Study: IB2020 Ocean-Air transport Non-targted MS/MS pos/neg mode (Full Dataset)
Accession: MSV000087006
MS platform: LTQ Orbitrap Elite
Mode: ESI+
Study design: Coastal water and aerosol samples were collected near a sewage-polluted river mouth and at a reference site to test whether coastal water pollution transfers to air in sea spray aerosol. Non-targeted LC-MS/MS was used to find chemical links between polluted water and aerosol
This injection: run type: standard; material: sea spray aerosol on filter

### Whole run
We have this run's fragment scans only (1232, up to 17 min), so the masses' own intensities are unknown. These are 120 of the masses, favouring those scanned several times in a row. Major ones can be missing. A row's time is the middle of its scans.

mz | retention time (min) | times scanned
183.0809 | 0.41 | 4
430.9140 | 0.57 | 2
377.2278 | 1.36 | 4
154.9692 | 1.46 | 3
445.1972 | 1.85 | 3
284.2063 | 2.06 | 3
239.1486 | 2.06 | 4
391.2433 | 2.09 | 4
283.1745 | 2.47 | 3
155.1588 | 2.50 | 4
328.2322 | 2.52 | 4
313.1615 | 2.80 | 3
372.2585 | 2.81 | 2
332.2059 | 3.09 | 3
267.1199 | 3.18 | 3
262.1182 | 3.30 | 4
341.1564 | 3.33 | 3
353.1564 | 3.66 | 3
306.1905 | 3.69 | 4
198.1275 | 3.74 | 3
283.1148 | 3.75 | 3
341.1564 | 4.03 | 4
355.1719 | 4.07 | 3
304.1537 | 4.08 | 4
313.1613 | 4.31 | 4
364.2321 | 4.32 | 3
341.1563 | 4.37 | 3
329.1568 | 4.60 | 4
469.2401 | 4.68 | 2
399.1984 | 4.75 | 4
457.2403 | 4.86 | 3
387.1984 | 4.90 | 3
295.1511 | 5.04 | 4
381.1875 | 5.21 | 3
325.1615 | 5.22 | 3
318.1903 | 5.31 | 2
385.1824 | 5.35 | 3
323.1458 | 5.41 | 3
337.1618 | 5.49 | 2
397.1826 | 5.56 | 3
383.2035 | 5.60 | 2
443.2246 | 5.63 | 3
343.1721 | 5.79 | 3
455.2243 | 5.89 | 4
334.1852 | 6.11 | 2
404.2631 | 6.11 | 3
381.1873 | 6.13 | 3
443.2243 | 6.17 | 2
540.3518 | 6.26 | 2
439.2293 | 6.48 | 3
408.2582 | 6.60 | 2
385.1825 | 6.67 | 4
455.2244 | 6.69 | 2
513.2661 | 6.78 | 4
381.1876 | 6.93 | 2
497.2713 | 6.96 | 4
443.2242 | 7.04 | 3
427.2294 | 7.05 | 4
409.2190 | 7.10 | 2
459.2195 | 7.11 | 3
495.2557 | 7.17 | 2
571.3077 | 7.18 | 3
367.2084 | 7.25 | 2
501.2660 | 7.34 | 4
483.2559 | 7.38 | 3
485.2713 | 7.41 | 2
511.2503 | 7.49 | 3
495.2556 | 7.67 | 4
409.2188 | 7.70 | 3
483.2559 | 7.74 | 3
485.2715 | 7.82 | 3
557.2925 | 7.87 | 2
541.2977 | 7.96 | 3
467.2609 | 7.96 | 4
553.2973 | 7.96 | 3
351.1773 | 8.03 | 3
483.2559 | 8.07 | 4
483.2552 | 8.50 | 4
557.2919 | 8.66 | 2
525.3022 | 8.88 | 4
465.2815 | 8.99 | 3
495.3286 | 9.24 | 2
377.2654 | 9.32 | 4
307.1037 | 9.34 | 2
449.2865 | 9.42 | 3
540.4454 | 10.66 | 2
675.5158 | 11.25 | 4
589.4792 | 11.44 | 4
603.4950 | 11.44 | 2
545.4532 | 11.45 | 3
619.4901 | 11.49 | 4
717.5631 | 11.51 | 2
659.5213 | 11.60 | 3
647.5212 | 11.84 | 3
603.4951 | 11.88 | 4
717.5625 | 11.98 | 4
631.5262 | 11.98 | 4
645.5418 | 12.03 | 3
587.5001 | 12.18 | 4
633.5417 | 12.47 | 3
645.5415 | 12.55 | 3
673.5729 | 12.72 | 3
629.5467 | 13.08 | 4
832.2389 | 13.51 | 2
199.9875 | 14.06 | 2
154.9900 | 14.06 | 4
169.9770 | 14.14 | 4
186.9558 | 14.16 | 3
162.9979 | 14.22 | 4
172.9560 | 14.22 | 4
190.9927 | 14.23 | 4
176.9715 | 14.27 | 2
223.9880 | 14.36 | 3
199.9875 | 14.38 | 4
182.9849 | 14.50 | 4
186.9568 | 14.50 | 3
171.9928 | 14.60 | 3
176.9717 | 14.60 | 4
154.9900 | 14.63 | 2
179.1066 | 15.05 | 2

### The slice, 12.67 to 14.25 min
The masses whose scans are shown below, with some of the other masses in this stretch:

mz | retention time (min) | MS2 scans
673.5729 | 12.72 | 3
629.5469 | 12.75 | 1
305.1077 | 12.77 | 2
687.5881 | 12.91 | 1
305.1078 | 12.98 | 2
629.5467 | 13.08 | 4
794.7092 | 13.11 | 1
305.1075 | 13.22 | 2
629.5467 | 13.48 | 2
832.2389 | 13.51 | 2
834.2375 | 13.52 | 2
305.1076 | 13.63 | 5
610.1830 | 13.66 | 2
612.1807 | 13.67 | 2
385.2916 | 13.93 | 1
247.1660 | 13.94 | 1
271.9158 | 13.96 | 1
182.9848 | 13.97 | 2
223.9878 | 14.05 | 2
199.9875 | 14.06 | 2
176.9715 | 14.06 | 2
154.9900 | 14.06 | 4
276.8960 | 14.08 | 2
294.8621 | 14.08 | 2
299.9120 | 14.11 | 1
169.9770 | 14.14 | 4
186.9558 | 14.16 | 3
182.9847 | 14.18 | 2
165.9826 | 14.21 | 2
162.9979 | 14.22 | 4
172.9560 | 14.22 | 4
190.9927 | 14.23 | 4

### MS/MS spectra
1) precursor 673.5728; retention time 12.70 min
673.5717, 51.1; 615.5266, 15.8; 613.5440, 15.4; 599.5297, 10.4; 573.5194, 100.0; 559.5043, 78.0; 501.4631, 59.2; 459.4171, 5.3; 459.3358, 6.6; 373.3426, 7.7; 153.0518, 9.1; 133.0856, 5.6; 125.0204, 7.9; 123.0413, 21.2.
Best ion formula, uncertain: C41H78NaO5+.
Annotated peaks: 125.0204 C4H6NaO3+; 153.0518 C6H10NaO3+; 373.3426 C24H46NaO+; 573.5194 C36H70NaO3+; 673.5717 C41H78NaO5+ (precursor)

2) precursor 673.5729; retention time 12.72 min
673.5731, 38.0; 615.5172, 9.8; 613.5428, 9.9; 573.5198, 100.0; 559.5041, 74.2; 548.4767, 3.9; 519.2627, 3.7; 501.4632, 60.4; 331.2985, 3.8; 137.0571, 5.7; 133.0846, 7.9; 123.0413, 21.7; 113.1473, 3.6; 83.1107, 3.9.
Best ion formula, uncertain: C41H78NaO5+.
Annotated peaks: 137.0571 C6H10NaO2+; 673.5731 C41H78NaO5+ (precursor)

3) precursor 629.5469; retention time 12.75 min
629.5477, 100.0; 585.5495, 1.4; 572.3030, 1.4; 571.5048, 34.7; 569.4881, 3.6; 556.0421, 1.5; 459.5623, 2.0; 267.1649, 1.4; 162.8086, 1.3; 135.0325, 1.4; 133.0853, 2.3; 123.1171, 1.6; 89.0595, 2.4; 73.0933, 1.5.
Best ion formula, uncertain: C39H74NaO4+. Estimated probability 0.61.
Annotated peaks: 123.1171 C9H15+; 569.4881 C36H66NaO3+ (loss of C3H8O); 629.5477 C39H74NaO4+ (precursor)

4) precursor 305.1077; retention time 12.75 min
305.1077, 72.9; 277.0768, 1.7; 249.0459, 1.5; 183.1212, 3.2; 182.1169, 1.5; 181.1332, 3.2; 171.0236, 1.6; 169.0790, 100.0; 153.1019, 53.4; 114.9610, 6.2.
C12H21N2O3PS, seen as [M+H]+; assigned to diazinon, CCOP(=S)(OCC)Oc1cc(C)nc(C(C)C)n1. Estimated probability 0.93.
Structure candidates for C12H21N2O3PS [M+H]+, most likely first: diazinon, CCOP(=S)(OCC)Oc1cc(C)nc(C(C)C)n1 (93%); other (7%)
Annotated peaks: 114.9610 H4O3PS+; 169.0790 C8H13N2S+; 305.1077 C12H22N2O3PS+ (precursor)

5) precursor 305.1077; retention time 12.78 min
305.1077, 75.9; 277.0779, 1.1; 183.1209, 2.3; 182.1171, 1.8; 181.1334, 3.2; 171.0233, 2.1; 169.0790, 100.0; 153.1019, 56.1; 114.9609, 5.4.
C12H21N2O3PS, seen as [M+H]+; assigned to diazinon, CCOP(=S)(OCC)Oc1cc(C)nc(C(C)C)n1. Estimated probability 0.93.
Structure candidates for C12H21N2O3PS [M+H]+, most likely first: diazinon, CCOP(=S)(OCC)Oc1cc(C)nc(C(C)C)n1 (93%); other (7%)
Annotated peaks: 114.9609 H4O3PS+; 169.0790 C8H13N2S+; 305.1077 C12H22N2O3PS+ (precursor)

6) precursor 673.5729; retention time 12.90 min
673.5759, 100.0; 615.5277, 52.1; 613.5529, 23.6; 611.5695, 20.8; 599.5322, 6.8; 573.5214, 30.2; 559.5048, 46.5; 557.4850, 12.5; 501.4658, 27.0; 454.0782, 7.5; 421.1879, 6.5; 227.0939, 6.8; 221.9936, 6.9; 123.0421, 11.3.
Likely inorganic or metal-containing ion. Estimated probability 0.65.

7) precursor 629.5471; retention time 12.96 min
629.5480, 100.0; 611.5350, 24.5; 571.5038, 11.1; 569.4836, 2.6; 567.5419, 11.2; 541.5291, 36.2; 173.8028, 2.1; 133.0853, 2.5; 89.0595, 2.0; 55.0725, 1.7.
Best ion formula, uncertain: C39H74NaO4+. Estimated probability 0.68.
Annotated peaks: 541.5291 C36H70NaO+ (loss of C3H4O3); 571.5038 C36H68NaO3+ (loss of C3H6O); 611.5350 C39H72NaO3+ (loss of H2O); 629.5480 C39H74NaO4+ (precursor)

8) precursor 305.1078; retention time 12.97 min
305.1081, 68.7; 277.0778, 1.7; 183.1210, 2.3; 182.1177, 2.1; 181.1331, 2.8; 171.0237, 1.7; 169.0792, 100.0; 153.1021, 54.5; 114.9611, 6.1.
C12H21N2O3PS, seen as [M+H]+; assigned to diazinon, CCOP(=S)(OCC)Oc1cc(C)nc(C(C)C)n1. Estimated probability 0.93.
Structure candidates for C12H21N2O3PS [M+H]+, most likely first: diazinon, CCOP(=S)(OCC)Oc1cc(C)nc(C(C)C)n1 (93%); other (7%)
Annotated peaks: 114.9611 H4O3PS+; 169.0792 C8H13N2S+; 305.1081 C12H22N2O3PS+ (precursor)

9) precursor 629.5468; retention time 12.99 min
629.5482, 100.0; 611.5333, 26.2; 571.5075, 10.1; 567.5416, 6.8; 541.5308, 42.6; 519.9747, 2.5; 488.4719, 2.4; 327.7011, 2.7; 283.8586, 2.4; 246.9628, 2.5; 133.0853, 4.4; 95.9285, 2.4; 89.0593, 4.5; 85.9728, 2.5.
Best ion formula, uncertain: C39H74NaO4+. Estimated probability 0.68.
Annotated peaks: 611.5333 C39H72NaO3+ (loss of H2O); 629.5482 C39H74NaO4+ (precursor)

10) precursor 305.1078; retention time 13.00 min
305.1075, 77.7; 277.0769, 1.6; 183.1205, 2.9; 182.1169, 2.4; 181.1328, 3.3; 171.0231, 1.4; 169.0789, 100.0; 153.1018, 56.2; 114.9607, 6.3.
C12H21N2O3PS, seen as [M+H]+; assigned to diazinon, CCOP(=S)(OCC)Oc1cc(C)nc(C(C)C)n1. Estimated probability 0.93. Likely class: Carboxylic acids and derivatives.
Structure candidates for C12H21N2O3PS [M+H]+, most likely first: diazinon, CCOP(=S)(OCC)Oc1cc(C)nc(C(C)C)n1 (93%); other (7%)
Annotated peaks: 114.9607 H4O3PS+; 169.0789 C8H13N2S+; 305.1075 C12H22N2O3PS+ (precursor)

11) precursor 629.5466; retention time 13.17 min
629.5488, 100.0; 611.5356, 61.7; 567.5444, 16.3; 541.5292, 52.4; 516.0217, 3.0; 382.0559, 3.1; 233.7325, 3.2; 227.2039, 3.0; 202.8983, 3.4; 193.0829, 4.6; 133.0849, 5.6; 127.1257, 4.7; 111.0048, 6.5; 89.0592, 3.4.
Best ion formula, uncertain: C39H74NaO4+. Estimated probability 0.68.
Annotated peaks: 111.0048 C3H4NaO3+; 193.0829 C9H14NaO3+; 541.5292 C36H70NaO+ (loss of C3H4O3); 567.5444 C38H72NaO+ (loss of CH2O3); 611.5356 C39H72NaO3+ (loss of H2O); 629.5488 C39H74NaO4+ (precursor)

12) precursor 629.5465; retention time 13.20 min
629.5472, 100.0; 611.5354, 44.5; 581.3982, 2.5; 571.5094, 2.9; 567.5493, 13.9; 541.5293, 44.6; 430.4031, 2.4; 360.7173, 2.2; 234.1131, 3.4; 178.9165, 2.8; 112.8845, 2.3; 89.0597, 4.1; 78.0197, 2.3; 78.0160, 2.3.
Precursor loses H2O to 611.5354. Small ions: 89.0597 C4H9O2+.

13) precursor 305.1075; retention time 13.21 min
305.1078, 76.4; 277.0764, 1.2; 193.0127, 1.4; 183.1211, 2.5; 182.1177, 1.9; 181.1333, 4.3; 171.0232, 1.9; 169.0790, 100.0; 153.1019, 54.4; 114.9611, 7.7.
C12H21N2O3PS, seen as [M+H]+; assigned to diazinon, CCOP(=S)(OCC)Oc1cc(C)nc(C(C)C)n1. Estimated probability 0.93. Likely class: Carboxylic acids and derivatives.
Structure candidates for C12H21N2O3PS [M+H]+, most likely first: diazinon, CCOP(=S)(OCC)Oc1cc(C)nc(C(C)C)n1 (93%); other (7%)
Annotated peaks: 114.9611 H4O3PS+; 169.0790 C8H13N2S+; 305.1078 C12H22N2O3PS+ (precursor)

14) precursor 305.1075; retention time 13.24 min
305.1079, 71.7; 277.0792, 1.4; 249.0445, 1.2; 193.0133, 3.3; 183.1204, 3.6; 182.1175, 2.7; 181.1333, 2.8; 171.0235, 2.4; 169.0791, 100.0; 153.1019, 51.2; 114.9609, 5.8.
C12H21N2O3PS, seen as [M+H]+; assigned to diazinon, CCOP(=S)(OCC)Oc1cc(C)nc(C(C)C)n1. Estimated probability 0.93.
Structure candidates for C12H21N2O3PS [M+H]+, most likely first: diazinon, CCOP(=S)(OCC)Oc1cc(C)nc(C(C)C)n1 (93%); other (7%)
Annotated peaks: 114.9609 H4O3PS+; 169.0791 C8H13N2S+; 305.1079 C12H22N2O3PS+ (precursor)

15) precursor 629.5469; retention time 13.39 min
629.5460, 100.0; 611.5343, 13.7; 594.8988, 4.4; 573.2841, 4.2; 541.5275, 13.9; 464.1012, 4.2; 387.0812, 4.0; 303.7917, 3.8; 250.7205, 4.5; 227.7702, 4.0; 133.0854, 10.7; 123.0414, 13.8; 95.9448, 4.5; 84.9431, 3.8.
Precursor loses H2O to 611.5343. Small ions: 133.0854 C6H13O3+. Commonly read as 133.0854 (polyethylene glycol unit), though other structures fit.

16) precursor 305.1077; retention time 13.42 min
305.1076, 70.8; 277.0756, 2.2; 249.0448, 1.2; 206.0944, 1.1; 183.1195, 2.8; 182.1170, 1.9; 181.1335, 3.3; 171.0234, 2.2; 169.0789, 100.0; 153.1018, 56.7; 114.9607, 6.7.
C12H21N2O3PS, seen as [M+H]+; assigned to diazinon, CCOP(=S)(OCC)Oc1cc(C)nc(C(C)C)n1. Estimated probability 0.93.
Structure candidates for C12H21N2O3PS [M+H]+, most likely first: diazinon, CCOP(=S)(OCC)Oc1cc(C)nc(C(C)C)n1 (93%); other (7%)
Annotated peaks: 114.9607 H4O3PS+; 169.0789 C8H13N2S+; 305.1076 C12H22N2O3PS+ (precursor)

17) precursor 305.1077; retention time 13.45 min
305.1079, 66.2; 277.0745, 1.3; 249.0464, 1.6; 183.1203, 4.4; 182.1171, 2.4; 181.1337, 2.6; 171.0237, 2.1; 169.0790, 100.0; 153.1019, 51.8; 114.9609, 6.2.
C12H21N2O3PS, seen as [M+H]+; assigned to diazinon, CCOP(=S)(OCC)Oc1cc(C)nc(C(C)C)n1. Estimated probability 0.93.
Structure candidates for C12H21N2O3PS [M+H]+, most likely first: diazinon, CCOP(=S)(OCC)Oc1cc(C)nc(C(C)C)n1 (93%); other (7%)
Annotated peaks: 114.9609 H4O3PS+; 169.0790 C8H13N2S+; 183.1203 C11H19S+; 305.1079 C12H22N2O3PS+ (precursor)

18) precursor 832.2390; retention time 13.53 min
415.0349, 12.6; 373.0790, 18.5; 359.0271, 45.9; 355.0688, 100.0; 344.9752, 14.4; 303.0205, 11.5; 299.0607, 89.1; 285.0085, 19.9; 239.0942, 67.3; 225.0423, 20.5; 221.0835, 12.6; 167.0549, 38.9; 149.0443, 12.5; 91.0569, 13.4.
Likely siloxane background ion. Estimated probability 0.95.

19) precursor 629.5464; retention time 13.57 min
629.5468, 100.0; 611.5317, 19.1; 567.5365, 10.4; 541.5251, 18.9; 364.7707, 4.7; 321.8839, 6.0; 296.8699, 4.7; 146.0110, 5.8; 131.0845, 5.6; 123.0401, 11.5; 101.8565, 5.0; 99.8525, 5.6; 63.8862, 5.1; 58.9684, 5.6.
Likely inorganic or metal-containing ion. Estimated probability 0.65.

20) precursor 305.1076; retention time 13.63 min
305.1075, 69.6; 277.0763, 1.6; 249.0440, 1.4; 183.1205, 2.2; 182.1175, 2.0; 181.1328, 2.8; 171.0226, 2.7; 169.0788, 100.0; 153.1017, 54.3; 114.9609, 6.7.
C12H21N2O3PS, seen as [M+H]+; assigned to diazinon, CCOP(=S)(OCC)Oc1cc(C)nc(C(C)C)n1. Estimated probability 0.93.
Structure candidates for C12H21N2O3PS [M+H]+, most likely first: diazinon, CCOP(=S)(OCC)Oc1cc(C)nc(C(C)C)n1 (93%); other (7%)
Annotated peaks: 114.9609 H4O3PS+; 169.0788 C8H13N2S+; 305.1075 C12H22N2O3PS+ (precursor)

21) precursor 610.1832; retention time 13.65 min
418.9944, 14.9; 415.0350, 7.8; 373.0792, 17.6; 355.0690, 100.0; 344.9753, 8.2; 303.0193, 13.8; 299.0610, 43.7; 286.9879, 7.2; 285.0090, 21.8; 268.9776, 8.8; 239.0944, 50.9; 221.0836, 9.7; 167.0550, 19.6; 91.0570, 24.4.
Likely siloxane background ion. Estimated probability 0.95.

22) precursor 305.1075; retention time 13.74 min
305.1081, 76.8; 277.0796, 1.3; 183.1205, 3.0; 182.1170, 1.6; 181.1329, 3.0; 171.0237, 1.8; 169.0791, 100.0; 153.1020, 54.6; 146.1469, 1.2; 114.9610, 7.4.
C12H21N2O3PS, seen as [M+H]+; assigned to diazinon, CCOP(=S)(OCC)Oc1cc(C)nc(C(C)C)n1. Estimated probability 0.93. Likely class: Carboxylic acids and derivatives.
Structure candidates for C12H21N2O3PS [M+H]+, most likely first: diazinon, CCOP(=S)(OCC)Oc1cc(C)nc(C(C)C)n1 (93%); other (7%)
Annotated peaks: 114.9610 H4O3PS+; 169.0791 C8H13N2S+; 305.1081 C12H22N2O3PS+ (precursor)

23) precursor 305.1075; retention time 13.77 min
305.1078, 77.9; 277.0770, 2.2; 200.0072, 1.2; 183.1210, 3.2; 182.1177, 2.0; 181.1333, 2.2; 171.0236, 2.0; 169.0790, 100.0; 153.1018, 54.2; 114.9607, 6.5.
C12H21N2O3PS, seen as [M+H]+; assigned to diazinon, CCOP(=S)(OCC)Oc1cc(C)nc(C(C)C)n1. Estimated probability 0.93. Likely class: Carboxylic acids and derivatives.
Structure candidates for C12H21N2O3PS [M+H]+, most likely first: diazinon, CCOP(=S)(OCC)Oc1cc(C)nc(C(C)C)n1 (93%); other (7%)
Annotated peaks: 114.9607 H4O3PS+; 169.0790 C8H13N2S+; 305.1078 C12H22N2O3PS+ (precursor)

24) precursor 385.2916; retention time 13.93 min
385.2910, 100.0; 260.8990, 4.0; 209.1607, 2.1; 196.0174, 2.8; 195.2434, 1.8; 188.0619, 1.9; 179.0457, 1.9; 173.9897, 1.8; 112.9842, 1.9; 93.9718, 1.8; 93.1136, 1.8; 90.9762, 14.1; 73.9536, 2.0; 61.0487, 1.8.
Composition C20H42NaO5+; not identified further. This ion alone may not settle the call.

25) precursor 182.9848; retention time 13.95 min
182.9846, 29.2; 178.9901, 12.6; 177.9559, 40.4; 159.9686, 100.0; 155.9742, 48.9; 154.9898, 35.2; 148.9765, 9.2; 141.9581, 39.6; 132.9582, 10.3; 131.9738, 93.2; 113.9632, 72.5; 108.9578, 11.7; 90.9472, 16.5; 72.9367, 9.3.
Likely inorganic or metal-containing ion. Estimated probability 0.80.

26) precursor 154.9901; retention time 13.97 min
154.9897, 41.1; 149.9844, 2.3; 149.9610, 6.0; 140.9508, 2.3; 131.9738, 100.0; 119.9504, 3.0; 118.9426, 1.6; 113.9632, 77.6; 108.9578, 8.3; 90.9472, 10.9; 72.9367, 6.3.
Likely inorganic or metal-containing ion. Estimated probability 0.80.

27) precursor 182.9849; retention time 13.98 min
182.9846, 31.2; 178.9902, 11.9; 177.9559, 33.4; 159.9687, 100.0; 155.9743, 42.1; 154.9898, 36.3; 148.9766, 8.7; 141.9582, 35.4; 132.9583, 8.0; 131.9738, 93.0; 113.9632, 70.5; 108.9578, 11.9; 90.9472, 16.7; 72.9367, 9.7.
Likely inorganic or metal-containing ion. Estimated probability 0.80.

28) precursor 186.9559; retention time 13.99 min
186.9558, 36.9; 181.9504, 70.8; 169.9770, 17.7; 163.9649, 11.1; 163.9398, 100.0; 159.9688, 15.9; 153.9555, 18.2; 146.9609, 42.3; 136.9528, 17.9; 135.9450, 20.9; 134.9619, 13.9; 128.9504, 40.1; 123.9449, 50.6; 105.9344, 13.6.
Likely inorganic or metal-containing ion. Estimated probability 0.80.

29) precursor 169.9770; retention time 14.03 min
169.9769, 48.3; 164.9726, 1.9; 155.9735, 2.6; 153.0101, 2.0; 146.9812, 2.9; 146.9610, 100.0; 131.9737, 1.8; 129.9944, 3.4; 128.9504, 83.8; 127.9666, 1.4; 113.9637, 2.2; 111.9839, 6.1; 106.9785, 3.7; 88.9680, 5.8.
Likely inorganic or metal-containing ion. Estimated probability 0.80.

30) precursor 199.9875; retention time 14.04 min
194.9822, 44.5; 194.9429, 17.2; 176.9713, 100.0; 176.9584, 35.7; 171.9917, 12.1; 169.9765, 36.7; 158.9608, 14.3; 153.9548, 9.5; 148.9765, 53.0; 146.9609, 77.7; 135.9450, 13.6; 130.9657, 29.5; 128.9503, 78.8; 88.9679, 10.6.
Likely inorganic or metal-containing ion. Estimated probability 0.80.

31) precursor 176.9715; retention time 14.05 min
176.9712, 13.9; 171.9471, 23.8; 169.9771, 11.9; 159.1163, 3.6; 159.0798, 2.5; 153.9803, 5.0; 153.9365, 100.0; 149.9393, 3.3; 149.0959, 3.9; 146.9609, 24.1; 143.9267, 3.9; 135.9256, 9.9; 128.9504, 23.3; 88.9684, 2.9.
Likely inorganic or metal-containing ion. Estimated probability 0.80.

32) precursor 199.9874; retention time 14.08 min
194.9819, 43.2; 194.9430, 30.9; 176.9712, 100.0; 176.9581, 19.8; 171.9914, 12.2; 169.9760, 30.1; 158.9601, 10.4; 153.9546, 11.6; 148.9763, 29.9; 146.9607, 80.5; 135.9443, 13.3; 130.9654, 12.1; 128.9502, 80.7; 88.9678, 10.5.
Likely inorganic or metal-containing ion. Estimated probability 0.80.

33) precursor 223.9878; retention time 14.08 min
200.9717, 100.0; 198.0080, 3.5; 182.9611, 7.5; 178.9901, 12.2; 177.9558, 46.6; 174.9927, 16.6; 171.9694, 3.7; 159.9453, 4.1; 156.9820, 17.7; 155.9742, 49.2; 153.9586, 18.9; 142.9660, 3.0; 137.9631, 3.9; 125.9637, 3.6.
Likely inorganic or metal-containing ion. Estimated probability 0.80.

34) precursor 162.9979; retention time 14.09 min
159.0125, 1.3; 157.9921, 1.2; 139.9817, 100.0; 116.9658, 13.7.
Likely inorganic or metal-containing ion. This scan alone may not settle the call. Estimated probability 0.78.

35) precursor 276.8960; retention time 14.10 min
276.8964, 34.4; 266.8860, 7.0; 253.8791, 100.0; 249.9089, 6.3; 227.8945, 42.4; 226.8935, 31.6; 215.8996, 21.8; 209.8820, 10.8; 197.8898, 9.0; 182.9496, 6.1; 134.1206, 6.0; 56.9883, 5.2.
Likely inorganic or metal-containing ion. Estimated probability 0.80.

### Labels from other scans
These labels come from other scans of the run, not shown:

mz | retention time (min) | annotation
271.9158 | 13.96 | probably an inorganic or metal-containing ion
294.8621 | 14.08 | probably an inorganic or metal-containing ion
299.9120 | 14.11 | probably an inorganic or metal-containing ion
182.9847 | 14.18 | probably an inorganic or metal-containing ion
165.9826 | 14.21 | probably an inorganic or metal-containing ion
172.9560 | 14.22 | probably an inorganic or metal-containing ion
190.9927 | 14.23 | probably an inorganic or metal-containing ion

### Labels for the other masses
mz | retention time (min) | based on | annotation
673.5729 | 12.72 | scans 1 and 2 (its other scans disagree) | tentatively C41H78NaO5+
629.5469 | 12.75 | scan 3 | tentatively C39H74NaO4+
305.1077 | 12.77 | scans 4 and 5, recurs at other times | diazinon, C12H21N2O3PS [M+H]+ (perhaps background, or a peak's tail)
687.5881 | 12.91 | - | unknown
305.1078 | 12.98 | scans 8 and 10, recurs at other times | diazinon, C12H21N2O3PS [M+H]+ (perhaps background, or a peak's tail)
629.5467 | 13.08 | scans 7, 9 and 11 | tentatively C39H74NaO4+
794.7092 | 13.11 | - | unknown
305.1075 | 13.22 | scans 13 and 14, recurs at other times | diazinon, C12H21N2O3PS [M+H]+ (perhaps background, or a peak's tail)
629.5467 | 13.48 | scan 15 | unknown
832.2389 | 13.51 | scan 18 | probably a siloxane background ion
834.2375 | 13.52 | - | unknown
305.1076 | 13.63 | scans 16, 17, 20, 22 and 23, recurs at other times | diazinon, C12H21N2O3PS [M+H]+ (perhaps background, or a peak's tail)
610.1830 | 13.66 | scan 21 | probably a siloxane background ion
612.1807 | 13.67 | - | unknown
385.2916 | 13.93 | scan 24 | probably C20H42NaO5+
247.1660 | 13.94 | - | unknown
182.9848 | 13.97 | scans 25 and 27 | probably an inorganic or metal-containing ion
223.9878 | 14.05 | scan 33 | probably an inorganic or metal-containing ion
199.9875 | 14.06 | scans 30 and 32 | probably an inorganic or metal-containing ion
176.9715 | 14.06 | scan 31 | probably an inorganic or metal-containing ion
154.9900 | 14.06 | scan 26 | probably an inorganic or metal-containing ion
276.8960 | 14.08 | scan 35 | probably an inorganic or metal-containing ion
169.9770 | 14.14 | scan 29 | probably an inorganic or metal-containing ion
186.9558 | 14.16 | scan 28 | probably an inorganic or metal-containing ion
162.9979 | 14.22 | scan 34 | probably an inorganic or metal-containing ion